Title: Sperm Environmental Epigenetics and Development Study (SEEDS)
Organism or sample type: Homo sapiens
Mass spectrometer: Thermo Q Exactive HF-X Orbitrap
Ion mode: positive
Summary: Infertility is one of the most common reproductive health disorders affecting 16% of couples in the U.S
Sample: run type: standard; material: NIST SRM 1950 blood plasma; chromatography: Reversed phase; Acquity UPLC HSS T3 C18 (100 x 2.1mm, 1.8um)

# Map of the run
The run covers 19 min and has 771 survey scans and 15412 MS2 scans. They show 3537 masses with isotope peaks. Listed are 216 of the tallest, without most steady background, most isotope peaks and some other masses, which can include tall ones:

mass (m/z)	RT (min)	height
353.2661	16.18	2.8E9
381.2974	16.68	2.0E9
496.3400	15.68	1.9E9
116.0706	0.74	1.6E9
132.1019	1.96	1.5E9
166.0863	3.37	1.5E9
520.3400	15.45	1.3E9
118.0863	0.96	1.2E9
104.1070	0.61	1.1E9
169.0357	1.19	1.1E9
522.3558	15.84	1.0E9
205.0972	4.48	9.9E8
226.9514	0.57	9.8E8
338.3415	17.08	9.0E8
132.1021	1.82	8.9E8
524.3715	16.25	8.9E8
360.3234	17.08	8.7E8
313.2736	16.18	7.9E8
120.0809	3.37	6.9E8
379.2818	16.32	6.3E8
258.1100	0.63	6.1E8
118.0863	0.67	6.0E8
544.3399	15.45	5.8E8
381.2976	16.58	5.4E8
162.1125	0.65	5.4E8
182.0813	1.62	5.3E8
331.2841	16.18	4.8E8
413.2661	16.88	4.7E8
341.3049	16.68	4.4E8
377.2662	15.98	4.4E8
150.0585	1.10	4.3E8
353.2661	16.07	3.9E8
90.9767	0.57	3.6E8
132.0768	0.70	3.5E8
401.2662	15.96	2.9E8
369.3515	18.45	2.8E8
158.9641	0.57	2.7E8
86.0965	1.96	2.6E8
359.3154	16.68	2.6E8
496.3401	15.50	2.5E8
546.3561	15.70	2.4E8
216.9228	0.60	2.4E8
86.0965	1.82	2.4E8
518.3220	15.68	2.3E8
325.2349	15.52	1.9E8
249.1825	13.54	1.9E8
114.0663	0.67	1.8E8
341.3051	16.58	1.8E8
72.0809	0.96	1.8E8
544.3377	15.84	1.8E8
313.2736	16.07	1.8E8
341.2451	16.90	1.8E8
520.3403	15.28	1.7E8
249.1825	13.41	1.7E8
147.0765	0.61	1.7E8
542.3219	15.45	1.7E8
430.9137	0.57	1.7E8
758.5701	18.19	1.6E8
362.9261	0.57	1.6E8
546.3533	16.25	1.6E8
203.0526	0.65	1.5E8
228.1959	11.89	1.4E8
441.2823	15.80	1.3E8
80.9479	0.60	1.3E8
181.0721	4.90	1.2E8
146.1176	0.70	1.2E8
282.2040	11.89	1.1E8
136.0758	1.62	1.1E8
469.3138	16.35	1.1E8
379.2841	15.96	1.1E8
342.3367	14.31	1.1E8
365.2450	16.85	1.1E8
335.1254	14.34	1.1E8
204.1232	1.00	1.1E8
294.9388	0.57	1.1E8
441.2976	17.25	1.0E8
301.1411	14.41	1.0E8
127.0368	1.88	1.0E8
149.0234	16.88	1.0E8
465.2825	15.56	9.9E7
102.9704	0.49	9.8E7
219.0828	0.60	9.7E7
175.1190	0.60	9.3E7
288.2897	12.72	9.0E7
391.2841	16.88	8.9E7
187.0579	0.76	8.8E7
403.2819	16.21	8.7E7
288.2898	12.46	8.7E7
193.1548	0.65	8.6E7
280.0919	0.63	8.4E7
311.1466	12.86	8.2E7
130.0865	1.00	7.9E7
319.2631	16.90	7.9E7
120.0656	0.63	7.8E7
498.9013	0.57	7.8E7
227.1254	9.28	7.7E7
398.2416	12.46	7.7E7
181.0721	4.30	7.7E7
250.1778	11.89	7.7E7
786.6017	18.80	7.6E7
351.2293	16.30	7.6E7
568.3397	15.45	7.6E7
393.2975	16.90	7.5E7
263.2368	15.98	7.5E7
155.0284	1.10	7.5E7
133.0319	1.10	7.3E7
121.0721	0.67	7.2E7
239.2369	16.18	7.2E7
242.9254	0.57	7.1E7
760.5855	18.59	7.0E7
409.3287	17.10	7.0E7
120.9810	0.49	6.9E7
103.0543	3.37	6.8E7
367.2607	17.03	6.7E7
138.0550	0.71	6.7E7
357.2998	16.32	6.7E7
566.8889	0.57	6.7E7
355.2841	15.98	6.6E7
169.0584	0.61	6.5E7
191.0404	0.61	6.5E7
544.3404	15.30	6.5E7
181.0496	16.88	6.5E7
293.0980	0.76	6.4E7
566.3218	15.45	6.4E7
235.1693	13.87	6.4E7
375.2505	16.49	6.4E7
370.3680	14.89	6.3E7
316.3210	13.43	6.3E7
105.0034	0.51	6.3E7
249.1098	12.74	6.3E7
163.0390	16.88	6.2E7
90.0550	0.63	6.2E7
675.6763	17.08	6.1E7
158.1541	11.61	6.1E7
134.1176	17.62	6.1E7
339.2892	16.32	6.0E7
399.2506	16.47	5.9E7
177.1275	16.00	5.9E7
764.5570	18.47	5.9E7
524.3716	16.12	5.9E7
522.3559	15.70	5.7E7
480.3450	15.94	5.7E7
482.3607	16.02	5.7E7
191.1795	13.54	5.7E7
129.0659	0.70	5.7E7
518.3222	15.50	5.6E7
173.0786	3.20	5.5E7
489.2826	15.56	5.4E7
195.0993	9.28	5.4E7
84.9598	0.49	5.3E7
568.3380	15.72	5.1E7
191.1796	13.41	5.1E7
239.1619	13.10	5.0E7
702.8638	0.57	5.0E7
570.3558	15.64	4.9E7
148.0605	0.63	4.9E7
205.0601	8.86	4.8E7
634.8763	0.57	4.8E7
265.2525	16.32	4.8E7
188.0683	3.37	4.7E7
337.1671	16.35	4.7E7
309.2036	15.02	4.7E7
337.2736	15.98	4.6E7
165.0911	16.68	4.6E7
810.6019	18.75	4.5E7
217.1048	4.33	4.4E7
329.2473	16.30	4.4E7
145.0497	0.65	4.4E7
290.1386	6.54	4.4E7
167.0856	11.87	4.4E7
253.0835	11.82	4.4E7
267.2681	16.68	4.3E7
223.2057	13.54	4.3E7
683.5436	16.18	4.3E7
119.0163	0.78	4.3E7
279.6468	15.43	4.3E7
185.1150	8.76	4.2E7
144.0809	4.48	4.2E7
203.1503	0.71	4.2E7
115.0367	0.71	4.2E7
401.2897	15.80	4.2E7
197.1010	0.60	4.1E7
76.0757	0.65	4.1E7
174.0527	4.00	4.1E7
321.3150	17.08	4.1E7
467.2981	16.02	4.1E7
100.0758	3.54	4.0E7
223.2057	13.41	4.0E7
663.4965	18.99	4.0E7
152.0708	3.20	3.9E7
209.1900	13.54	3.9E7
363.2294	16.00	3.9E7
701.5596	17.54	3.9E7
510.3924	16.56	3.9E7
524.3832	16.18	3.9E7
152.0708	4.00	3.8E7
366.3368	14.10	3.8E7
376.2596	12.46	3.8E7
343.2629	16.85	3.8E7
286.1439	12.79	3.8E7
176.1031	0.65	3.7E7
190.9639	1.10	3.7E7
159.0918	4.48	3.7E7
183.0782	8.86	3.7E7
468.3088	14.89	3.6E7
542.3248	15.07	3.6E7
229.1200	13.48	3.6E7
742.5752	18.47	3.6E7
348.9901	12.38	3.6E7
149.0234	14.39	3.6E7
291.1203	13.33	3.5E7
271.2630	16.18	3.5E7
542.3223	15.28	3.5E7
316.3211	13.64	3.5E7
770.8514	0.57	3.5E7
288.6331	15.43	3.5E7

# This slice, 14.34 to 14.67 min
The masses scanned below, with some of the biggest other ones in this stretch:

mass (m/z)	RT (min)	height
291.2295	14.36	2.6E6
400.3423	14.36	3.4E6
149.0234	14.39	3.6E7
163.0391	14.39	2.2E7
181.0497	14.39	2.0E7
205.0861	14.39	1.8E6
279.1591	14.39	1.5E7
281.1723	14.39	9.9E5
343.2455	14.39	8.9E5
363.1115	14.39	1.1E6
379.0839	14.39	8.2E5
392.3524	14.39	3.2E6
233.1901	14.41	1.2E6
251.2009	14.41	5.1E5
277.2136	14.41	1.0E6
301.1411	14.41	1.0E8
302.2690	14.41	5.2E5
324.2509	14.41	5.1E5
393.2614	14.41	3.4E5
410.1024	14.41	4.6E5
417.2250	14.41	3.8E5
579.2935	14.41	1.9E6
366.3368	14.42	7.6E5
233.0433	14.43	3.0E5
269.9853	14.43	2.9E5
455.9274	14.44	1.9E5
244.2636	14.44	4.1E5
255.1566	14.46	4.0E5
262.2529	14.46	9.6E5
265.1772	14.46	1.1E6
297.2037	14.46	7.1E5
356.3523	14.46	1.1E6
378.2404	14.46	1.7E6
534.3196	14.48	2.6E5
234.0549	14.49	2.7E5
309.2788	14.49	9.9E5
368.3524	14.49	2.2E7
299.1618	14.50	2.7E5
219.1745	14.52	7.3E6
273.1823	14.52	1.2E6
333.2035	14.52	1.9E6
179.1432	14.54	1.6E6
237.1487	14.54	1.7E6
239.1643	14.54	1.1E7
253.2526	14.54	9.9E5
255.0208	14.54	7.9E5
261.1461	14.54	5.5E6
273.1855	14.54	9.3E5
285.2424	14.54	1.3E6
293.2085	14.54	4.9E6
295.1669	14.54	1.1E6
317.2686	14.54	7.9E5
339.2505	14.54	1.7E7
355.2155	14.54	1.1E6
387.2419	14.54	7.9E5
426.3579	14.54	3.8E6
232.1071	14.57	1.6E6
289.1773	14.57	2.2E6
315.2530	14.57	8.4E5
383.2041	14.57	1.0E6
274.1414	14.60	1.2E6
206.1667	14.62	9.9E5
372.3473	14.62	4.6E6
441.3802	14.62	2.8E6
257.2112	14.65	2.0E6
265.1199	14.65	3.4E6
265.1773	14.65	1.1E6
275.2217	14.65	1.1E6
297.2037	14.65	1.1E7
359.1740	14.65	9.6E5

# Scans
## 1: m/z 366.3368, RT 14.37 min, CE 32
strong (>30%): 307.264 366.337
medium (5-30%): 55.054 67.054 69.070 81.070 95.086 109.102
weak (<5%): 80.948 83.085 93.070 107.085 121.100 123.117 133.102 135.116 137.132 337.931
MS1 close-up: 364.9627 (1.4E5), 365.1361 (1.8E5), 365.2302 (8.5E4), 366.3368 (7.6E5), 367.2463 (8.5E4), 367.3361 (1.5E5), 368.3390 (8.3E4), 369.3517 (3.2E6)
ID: Tentatively the lipid FA 18:2 ester of choline (C23H44NO2, [M]+).
Assigned peaks:
m/z 55.054 C4H7+
m/z 67.054 C5H7+
m/z 69.070 C5H9+
m/z 81.070 C6H9+
m/z 83.085 C6H11+
m/z 95.086 C7H11+
m/z 107.085 C8H11+
m/z 109.102 C8H13+
m/z 121.100 C9H13+
m/z 123.117 C9H15+
m/z 307.264 C20H35O2+ loss of C3H9N
m/z 366.337 precursor

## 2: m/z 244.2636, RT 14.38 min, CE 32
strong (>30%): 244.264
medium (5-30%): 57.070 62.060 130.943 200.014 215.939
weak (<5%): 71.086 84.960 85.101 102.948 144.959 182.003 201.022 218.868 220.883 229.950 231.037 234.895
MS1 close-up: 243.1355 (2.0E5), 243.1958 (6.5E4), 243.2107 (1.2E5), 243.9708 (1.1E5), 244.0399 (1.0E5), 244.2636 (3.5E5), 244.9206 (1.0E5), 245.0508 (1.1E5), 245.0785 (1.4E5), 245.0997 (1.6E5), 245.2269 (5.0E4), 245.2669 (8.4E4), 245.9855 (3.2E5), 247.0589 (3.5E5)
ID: Ion C15H34NO+, likely [M+H]+ of C15H33NO; structure open.

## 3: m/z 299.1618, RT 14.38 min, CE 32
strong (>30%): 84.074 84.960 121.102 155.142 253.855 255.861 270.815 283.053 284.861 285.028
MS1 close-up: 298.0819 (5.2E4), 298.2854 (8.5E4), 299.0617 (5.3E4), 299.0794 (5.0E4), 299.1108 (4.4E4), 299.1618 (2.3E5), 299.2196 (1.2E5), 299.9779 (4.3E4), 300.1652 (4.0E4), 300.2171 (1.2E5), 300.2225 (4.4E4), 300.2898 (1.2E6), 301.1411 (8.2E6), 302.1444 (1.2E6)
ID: Ion formula probably C17H24NaO3+. Another ion of the same compound would help confirm this. The spectrum may be mixed.

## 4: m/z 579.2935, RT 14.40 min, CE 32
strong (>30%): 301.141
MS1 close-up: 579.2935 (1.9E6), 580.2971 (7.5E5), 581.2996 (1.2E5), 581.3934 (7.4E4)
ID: Ion formula probably C32H44NaO8+. This scan alone may not settle the call.
Assigned peaks:
m/z 301.141 C16H22NaO4+

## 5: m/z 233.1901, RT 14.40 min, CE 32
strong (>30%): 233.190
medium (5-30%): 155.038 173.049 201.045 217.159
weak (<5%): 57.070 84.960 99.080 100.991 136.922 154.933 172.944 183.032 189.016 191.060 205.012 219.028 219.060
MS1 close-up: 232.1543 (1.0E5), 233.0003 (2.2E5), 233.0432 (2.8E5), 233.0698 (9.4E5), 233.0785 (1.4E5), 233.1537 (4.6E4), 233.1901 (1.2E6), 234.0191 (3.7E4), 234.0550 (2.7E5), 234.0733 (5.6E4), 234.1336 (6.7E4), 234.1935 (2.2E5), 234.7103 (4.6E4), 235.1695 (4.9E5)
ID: Ion formula probably C16H25O+. This spectrum alone may not be enough to confirm it. The spectrum may be mixed.

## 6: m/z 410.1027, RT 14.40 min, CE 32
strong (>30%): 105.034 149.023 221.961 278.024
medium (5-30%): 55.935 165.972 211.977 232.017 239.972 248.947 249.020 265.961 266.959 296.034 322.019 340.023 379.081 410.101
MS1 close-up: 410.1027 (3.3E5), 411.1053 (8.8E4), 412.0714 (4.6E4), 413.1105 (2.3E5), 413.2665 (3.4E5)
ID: Tentative formulas, best first: C17H20N3O7S+, score 0.18. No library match.

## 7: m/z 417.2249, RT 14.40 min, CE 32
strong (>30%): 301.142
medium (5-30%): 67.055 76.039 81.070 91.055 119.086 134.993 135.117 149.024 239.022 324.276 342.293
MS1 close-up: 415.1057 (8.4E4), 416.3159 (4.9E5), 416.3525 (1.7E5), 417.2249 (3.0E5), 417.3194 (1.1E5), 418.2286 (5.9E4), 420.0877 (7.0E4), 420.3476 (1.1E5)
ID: Ion C22H34NaO6+, likely [M+Na]+ of C22H34O6; structure open. This scan alone may not settle the call.
Assigned peaks:
m/z 67.055 C5H7+
m/z 81.070 C6H9+
m/z 91.055 C7H7+
m/z 119.086 C9H11+
m/z 134.993 C3H3O6+
m/z 135.117 C10H15+
m/z 149.024 C8H5O3+
m/z 301.142 C16H22NaO4+

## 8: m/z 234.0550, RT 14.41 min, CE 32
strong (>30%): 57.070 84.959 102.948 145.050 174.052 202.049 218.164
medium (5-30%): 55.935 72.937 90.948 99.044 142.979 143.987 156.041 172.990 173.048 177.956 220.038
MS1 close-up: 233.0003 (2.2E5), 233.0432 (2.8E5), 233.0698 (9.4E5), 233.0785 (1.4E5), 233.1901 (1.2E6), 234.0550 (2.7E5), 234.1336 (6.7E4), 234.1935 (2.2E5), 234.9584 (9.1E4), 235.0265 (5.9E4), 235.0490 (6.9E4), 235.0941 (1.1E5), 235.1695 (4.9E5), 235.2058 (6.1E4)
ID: Low-mass fragments fit 145.050 C6H9O4+, 57.070 C4H9+. Formula: undetermined. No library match. The spectrum may be mixed.

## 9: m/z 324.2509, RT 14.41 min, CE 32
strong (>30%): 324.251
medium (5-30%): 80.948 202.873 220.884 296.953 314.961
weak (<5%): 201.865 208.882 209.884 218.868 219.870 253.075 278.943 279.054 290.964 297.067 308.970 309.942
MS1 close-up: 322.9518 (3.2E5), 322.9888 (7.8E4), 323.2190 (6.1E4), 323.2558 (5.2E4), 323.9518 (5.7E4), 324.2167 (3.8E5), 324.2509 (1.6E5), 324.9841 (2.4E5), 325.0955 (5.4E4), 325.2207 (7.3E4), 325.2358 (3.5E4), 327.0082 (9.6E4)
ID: Ion formula C17H35NNaO3+; adduct and structure open. Another ion of the same compound would help confirm this. The spectrum may be mixed.

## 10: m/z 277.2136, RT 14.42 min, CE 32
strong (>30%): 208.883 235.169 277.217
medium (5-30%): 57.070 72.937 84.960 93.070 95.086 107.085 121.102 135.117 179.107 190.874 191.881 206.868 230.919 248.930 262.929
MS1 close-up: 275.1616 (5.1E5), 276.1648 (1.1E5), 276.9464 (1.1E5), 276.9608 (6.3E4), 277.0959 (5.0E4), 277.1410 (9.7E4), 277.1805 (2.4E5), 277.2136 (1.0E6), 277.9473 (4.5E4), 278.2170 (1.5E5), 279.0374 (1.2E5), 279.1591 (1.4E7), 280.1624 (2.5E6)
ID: Ion formula probably C18H29O2+.
Assigned peaks:
m/z 57.070 C4H9+
m/z 93.070 C7H9+
m/z 95.086 C7H11+
m/z 107.085 C8H11+
m/z 121.102 C9H13+
m/z 135.117 C10H15+
m/z 179.107 C11H15O2+ loss of C7H14
m/z 235.169 C15H23O2+ loss of C3H6
m/z 277.217 precursor

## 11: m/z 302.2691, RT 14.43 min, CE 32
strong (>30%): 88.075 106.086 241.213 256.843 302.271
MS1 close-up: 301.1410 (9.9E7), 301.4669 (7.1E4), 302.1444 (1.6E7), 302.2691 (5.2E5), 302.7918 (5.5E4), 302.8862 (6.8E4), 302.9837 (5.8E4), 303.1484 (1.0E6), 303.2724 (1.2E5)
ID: Ion C17H36NO3+, likely [M+H]+ of C17H35NO3; structure open. Likely class: Fatty Acyls. The spectrum may be mixed.
Chance of each structure for C17H35NO3 [M+H]+:
N,N-bis(2-hydroxyethyl)tridecanamide, CCCCCCCCCCCCC(=O)N(CCO)CCO: 0.27
not listed: 0.73
Assigned peaks:
m/z 88.075 C4H10NO+
m/z 106.086 C4H12NO2+
m/z 302.271 precursor

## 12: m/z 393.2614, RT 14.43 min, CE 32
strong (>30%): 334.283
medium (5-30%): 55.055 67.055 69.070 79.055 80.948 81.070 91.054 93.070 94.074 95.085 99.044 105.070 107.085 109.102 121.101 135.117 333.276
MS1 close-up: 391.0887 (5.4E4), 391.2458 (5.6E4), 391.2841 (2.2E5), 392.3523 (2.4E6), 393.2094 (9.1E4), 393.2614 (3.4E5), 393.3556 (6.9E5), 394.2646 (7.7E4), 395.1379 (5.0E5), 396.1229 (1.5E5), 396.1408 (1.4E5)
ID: Low-mass fragments fit 135.117 C10H15+, 109.102 C8H13+, 105.070 C8H9+, 99.044 C5H7O2+, 95.085 C7H11+, 93.070 C7H9+, 91.054 C7H7+, 81.070 C6H9+, 79.055 C6H7+, 69.070 C5H9+, 67.055 C5H7+, 55.055 C4H7+. Formula: undetermined. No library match. The spectrum may be mixed.

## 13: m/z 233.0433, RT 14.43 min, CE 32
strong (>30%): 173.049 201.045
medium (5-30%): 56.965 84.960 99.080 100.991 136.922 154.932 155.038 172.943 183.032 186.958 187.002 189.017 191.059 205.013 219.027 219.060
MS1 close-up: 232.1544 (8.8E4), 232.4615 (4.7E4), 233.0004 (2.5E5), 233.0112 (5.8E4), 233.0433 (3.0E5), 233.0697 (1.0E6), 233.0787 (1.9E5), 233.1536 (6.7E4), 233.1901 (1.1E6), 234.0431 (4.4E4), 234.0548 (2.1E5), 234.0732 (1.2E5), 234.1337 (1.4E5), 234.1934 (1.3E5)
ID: Formula: undetermined. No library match. The spectrum may be mixed.

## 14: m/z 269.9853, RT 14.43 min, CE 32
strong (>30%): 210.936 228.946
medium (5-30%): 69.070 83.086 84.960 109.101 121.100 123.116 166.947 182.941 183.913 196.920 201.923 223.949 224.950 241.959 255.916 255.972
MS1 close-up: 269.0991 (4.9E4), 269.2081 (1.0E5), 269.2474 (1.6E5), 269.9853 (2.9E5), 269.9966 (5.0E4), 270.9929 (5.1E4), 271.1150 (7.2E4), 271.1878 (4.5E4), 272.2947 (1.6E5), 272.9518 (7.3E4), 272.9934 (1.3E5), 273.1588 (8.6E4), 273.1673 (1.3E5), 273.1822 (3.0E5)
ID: Reads as inorganic or metal-containing ion.

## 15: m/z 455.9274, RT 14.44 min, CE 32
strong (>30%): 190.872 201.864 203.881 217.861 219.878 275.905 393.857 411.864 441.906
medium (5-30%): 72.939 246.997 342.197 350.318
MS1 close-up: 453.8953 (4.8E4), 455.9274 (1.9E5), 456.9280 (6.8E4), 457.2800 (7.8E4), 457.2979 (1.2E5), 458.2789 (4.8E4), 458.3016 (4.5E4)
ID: Reads as inorganic or metal-containing ion.

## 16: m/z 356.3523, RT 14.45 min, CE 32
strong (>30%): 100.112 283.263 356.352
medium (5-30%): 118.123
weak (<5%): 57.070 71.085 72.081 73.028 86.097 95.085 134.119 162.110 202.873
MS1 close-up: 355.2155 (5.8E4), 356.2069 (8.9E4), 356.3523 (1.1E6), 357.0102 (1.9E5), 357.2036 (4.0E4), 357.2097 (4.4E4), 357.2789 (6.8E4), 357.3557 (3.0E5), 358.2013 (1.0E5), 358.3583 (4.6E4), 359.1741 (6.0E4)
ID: Likely 2-(diethylamino)ethyl hexadecanoate, CCCCCCCCCCCCCCCC(=O)OCCN(CC)CC or a close isomer (C22H45NO2, [M+H]+). Likely class: Fatty Acyls.
Assigned peaks:
m/z 72.081 C4H10N+
m/z 86.097 C5H12N+
m/z 100.112 C6H14N+
m/z 118.123 C6H16NO+
m/z 283.263 C18H35O2+ loss of C4H11N
m/z 356.352 precursor

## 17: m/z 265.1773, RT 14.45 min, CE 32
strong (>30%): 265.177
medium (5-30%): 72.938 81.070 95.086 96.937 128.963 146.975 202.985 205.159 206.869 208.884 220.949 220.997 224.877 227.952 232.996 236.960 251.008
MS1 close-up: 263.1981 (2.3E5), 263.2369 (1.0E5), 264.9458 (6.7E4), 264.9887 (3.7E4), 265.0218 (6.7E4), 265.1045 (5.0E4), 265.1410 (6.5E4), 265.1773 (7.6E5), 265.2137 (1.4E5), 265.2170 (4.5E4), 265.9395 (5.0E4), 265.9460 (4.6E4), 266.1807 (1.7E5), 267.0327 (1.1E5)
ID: Low-mass fragments fit 95.086 C7H11+, 81.070 C6H9+. Formula: undetermined. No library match.

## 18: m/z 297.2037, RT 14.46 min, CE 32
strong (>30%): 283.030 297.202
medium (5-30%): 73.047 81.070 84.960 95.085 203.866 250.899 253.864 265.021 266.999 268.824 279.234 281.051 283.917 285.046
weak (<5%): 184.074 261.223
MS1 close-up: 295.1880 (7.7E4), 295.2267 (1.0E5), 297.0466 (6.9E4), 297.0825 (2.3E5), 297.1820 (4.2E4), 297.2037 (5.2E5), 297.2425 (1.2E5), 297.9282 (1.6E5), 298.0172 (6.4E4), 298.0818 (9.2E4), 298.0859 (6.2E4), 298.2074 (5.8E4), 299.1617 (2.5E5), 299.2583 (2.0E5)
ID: Reads as siloxane background ion. This scan alone may not settle the call. The spectrum may be mixed.

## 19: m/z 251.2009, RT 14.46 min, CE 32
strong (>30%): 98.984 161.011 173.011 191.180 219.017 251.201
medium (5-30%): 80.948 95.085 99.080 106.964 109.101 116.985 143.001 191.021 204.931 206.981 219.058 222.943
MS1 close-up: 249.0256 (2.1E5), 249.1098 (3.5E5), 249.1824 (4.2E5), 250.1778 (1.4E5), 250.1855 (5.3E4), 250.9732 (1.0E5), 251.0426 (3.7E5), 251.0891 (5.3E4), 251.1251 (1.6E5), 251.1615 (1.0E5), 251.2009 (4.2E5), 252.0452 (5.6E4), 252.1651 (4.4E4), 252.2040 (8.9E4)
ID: Ion formula C16H27O2+; adduct and structure open. Another ion of the same compound would help confirm this. Much of the strong signal is not assigned to this ion. The spectrum may be mixed.

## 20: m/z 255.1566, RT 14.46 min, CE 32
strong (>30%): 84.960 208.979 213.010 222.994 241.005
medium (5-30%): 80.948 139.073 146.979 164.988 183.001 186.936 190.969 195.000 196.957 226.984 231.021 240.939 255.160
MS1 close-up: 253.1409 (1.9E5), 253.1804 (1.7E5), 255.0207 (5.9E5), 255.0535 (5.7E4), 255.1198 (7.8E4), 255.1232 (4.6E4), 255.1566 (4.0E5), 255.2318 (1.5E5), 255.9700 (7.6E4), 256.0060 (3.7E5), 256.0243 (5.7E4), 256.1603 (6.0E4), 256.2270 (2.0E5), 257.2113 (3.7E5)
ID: Formula: undetermined. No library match. The spectrum may be mixed.

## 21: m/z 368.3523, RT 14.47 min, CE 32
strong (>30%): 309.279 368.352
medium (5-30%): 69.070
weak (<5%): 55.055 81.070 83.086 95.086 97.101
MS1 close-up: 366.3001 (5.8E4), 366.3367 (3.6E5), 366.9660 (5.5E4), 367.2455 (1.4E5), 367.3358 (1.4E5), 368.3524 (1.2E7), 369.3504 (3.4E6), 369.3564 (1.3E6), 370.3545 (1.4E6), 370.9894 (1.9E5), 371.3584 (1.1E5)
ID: Tentatively the lipid FA 18:1 ester of choline (C23H46NO2, [M]+).
Assigned peaks:
m/z 69.070 C5H9+
m/z 83.086 C6H11+
m/z 309.279 C20H37O2+ loss of C3H9N
m/z 368.352 precursor

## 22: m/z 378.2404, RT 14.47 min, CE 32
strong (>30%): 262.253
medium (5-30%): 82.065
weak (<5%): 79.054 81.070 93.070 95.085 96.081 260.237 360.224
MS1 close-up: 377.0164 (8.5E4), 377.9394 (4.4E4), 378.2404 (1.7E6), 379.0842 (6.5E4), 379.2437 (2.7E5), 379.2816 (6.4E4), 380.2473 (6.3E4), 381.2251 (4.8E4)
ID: Ion formula C18H37NO5P+; adduct and structure open. Much of the strong signal is not assigned to this ion.

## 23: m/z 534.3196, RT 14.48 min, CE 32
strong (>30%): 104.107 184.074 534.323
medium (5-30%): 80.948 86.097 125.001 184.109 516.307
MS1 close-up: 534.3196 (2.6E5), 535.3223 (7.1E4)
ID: Probably PC 18:2, C26H48NO8P, as [M+H]+.
Assigned peaks:
m/z 86.097 C5H12N+
m/z 104.107 C5H14NO+
m/z 125.001 C2H6O4P+
m/z 184.074 C5H15NO4P+
m/z 516.307 C26H47NO7P+ loss of H2O
m/z 534.323 precursor

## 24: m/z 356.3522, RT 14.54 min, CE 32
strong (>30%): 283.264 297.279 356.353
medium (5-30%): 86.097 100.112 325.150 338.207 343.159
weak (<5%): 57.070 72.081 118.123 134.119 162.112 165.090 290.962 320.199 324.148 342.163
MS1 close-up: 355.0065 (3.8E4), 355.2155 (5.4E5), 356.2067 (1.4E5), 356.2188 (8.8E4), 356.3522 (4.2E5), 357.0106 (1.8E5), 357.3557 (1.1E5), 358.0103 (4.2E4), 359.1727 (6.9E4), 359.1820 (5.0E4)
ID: Ion formula C22H46NO2+; adduct and structure open.
Chance of each structure for C22H46NO2 [M]+:
2-heptadecanoyloxyethyl(trimethyl)azanium, CCCCCCCCCCCCCCCCC(=O)OCC[N+](C)(C)C: 0.06
CCCCCCCCCCCCCCCC(=O)OC(C)C[N+](C)(C)C (in silico): 0.05
3-hexadecanoyloxypropyl(trimethyl)azanium, CCCCCCCCCCCCCCCC(=O)OCCC[N+](C)(C)C: 0.04
not listed: 0.85
Assigned peaks:
m/z 72.081 C4H10N+
m/z 86.097 C5H12N+
m/z 100.112 C6H14N+
m/z 118.123 C6H16NO+
m/z 283.264 C18H35O2+ loss of C4H11N
m/z 297.279 C19H37O2+ loss of C3H9N
m/z 356.353 precursor

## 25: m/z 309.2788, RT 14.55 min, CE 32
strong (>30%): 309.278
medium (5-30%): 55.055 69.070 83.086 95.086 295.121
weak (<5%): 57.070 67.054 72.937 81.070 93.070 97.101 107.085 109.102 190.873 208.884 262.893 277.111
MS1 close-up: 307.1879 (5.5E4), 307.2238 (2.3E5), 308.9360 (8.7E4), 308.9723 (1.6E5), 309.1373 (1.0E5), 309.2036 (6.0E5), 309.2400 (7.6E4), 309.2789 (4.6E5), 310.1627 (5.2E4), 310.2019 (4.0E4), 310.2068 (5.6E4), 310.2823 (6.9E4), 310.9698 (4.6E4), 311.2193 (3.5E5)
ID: Elutes with scan 21, whose fragments include this mass, so it may be a piece broken off in the ion source. Without that clue: Ion formula C20H37O2+; adduct and structure open.
Assigned peaks:
m/z 55.055 C4H7+
m/z 57.070 C4H9+
m/z 67.054 C5H7+
m/z 69.070 C5H9+
m/z 81.070 C6H9+
m/z 83.086 C6H11+
m/z 93.070 C7H9+
m/z 95.086 C7H11+
m/z 97.101 C7H13+
m/z 107.085 C8H11+
m/z 109.102 C8H13+
m/z 309.278 precursor

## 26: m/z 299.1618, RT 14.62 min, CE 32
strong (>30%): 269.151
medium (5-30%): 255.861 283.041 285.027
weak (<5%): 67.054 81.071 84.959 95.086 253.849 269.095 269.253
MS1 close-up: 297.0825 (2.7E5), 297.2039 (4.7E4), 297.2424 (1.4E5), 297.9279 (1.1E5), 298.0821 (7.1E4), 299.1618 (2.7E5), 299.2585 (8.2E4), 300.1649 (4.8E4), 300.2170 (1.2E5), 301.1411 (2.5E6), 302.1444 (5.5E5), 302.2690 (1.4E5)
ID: Likely Bis(2-butoxyethyl) hydrogen phosphate, CCCCOCCOP(=O)(O)OCCOCCCC or a close isomer (C12H27O6P, [M+H]+). This scan alone may not settle the call.
Chance of each structure for C12H27O6P [M+H]+:
Bis(2-butoxyethyl) hydrogen phosphate, CCCCOCCOP(=O)(O)OCCOCCCC: 0.31
not listed: 0.69
Assigned peaks:
m/z 95.086 C7H11+
m/z 269.151 C11H26O5P+ loss of CH2O

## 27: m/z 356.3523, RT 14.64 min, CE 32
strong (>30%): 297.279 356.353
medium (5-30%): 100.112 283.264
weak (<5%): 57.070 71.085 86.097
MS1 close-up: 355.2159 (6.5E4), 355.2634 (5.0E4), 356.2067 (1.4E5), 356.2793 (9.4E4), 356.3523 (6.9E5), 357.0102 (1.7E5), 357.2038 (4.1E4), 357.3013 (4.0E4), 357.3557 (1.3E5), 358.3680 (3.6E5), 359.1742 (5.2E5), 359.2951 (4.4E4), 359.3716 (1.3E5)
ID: Ion formula C22H46NO2+; adduct and structure open.
Chance of each structure for C22H46NO2 [M]+:
2-heptadecanoyloxyethyl(trimethyl)azanium, CCCCCCCCCCCCCCCCC(=O)OCC[N+](C)(C)C: 0.06
CCCCCCCCCCCCCCCC(=O)OC(C)C[N+](C)(C)C (in silico): 0.05
3-hexadecanoyloxypropyl(trimethyl)azanium, CCCCCCCCCCCCCCCC(=O)OCCC[N+](C)(C)C: 0.04
not listed: 0.85
Assigned peaks:
m/z 100.112 C6H14N+
m/z 283.264 C18H35O2+ loss of C4H11N
m/z 297.279 C19H37O2+ loss of C3H9N
m/z 356.353 precursor

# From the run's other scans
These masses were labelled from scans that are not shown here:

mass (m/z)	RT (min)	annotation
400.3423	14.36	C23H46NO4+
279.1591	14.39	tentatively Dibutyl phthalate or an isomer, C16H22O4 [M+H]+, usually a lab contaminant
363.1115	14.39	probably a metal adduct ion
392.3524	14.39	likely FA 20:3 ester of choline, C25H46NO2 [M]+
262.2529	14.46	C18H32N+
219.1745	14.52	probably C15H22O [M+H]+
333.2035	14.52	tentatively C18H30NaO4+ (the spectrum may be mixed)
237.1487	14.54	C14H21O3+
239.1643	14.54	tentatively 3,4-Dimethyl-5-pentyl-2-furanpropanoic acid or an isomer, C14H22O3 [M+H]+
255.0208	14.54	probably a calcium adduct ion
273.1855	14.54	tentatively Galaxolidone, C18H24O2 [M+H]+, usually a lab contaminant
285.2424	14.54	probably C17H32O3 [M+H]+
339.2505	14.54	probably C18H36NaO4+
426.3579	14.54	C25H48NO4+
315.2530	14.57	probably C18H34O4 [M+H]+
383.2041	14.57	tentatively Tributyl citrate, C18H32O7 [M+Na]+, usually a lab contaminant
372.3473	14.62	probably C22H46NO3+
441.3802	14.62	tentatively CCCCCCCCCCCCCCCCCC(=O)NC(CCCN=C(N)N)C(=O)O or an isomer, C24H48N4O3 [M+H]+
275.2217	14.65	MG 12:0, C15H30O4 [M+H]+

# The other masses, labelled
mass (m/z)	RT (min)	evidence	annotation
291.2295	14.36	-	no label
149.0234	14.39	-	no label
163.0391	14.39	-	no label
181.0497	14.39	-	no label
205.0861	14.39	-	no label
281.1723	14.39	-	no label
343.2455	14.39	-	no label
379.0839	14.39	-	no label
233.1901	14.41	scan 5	tentatively C16H25O+ (the spectrum may be mixed)
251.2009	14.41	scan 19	probably C16H27O2+ (the spectrum may be mixed)
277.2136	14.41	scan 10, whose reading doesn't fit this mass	no label
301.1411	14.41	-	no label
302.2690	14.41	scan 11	probably C17H35NO3 [M+H]+ (the spectrum may be mixed)
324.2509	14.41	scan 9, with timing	probably [M+Na]+ of the molecule that gives 302.2690 (C17H35NO3)
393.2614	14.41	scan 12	no label
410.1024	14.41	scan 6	no label
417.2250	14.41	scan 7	probably C22H34O6 [M+Na]+
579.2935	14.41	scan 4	tentatively C32H44NaO8+
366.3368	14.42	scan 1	tentatively FA 18:2 ester of choline, C23H44NO2 [M]+
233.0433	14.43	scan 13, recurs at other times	no label (perhaps background, or a peak's tail)
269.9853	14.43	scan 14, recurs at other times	probably an inorganic or metal-containing ion (perhaps background, or a peak's tail)
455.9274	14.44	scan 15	probably an inorganic or metal-containing ion
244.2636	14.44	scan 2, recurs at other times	probably C15H33NO [M+H]+ (perhaps background, or a peak's tail)
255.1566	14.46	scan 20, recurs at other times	no label (perhaps background, or a peak's tail)
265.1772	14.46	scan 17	no label
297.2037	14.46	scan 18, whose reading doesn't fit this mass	no label
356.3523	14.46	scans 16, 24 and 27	likely 2-(diethylamino)ethyl hexadecanoate or an isomer, C22H45NO2 [M+H]+, usually a lab contaminant
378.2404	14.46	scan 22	probably C18H37NO5P+ (the spectrum may be mixed)
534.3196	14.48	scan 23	likely PC 18:2, C26H48NO8P [M+H]+
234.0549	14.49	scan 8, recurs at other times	no label (perhaps background, or a peak's tail)
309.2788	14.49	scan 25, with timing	C20H37O2+, probably an in-source fragment of the molecule that gives 368.3524 (tentatively FA 18:1 ester of choline)
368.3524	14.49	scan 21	tentatively FA 18:1 ester of choline, C23H46NO2 [M]+
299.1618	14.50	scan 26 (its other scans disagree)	likely Bis(2-butoxyethyl) hydrogen phosphate or an isomer, C12H27O6P [M+H]+, usually a lab contaminant
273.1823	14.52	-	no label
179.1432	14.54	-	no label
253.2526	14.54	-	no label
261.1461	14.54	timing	probably [M+Na]+ of the molecule that gives 239.1643 (tentatively 3,4-Dimethyl-5-pentyl-2-furanpropanoic acid or an isomer)
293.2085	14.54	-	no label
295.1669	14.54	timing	probably [M+Na]+ of the molecule that gives 273.1855 (tentatively Galaxolidone), usually a lab contaminant
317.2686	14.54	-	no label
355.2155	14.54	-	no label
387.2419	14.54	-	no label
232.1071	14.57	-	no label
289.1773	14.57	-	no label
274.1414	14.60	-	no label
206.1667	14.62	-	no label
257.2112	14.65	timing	probably [M+H-H2O]+ of the molecule that gives 275.2217 (MG 12:0)
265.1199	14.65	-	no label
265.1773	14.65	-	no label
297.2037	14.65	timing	probably [M+Na]+ of the molecule that gives 275.2217 (MG 12:0)
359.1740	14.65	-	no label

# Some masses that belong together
- At 14.41 min, 2 masses probably come from one molecule, C17H35NO3: 302.2690 [M+H]+ and 324.2509 [M+Na]+.
- At 14.49 min, 2 masses probably come from one molecule, tentatively FA 18:1 ester of choline (C23H46NO2): 368.3524 [M]+ and 309.2788 fragment.
- At 14.54 min, 2 masses probably come from one molecule, tentatively 3,4-Dimethyl-5-pentyl-2-furanpropanoic acid or an isomer (C14H22O3): 239.1643 [M+H]+ and 261.1461 [M+Na]+.
- At 14.54 min, 2 masses probably come from one molecule, tentatively Galaxolidone (C18H24O2), usually a lab contaminant: 273.1855 [M+H]+ and 295.1669 [M+Na]+.
- At 14.65 min, 3 masses probably come from one molecule, MG 12:0 (C15H30O4): 275.2217 [M+H]+, 297.2037 [M+Na]+ and 257.2112 [M+H-H2O]+.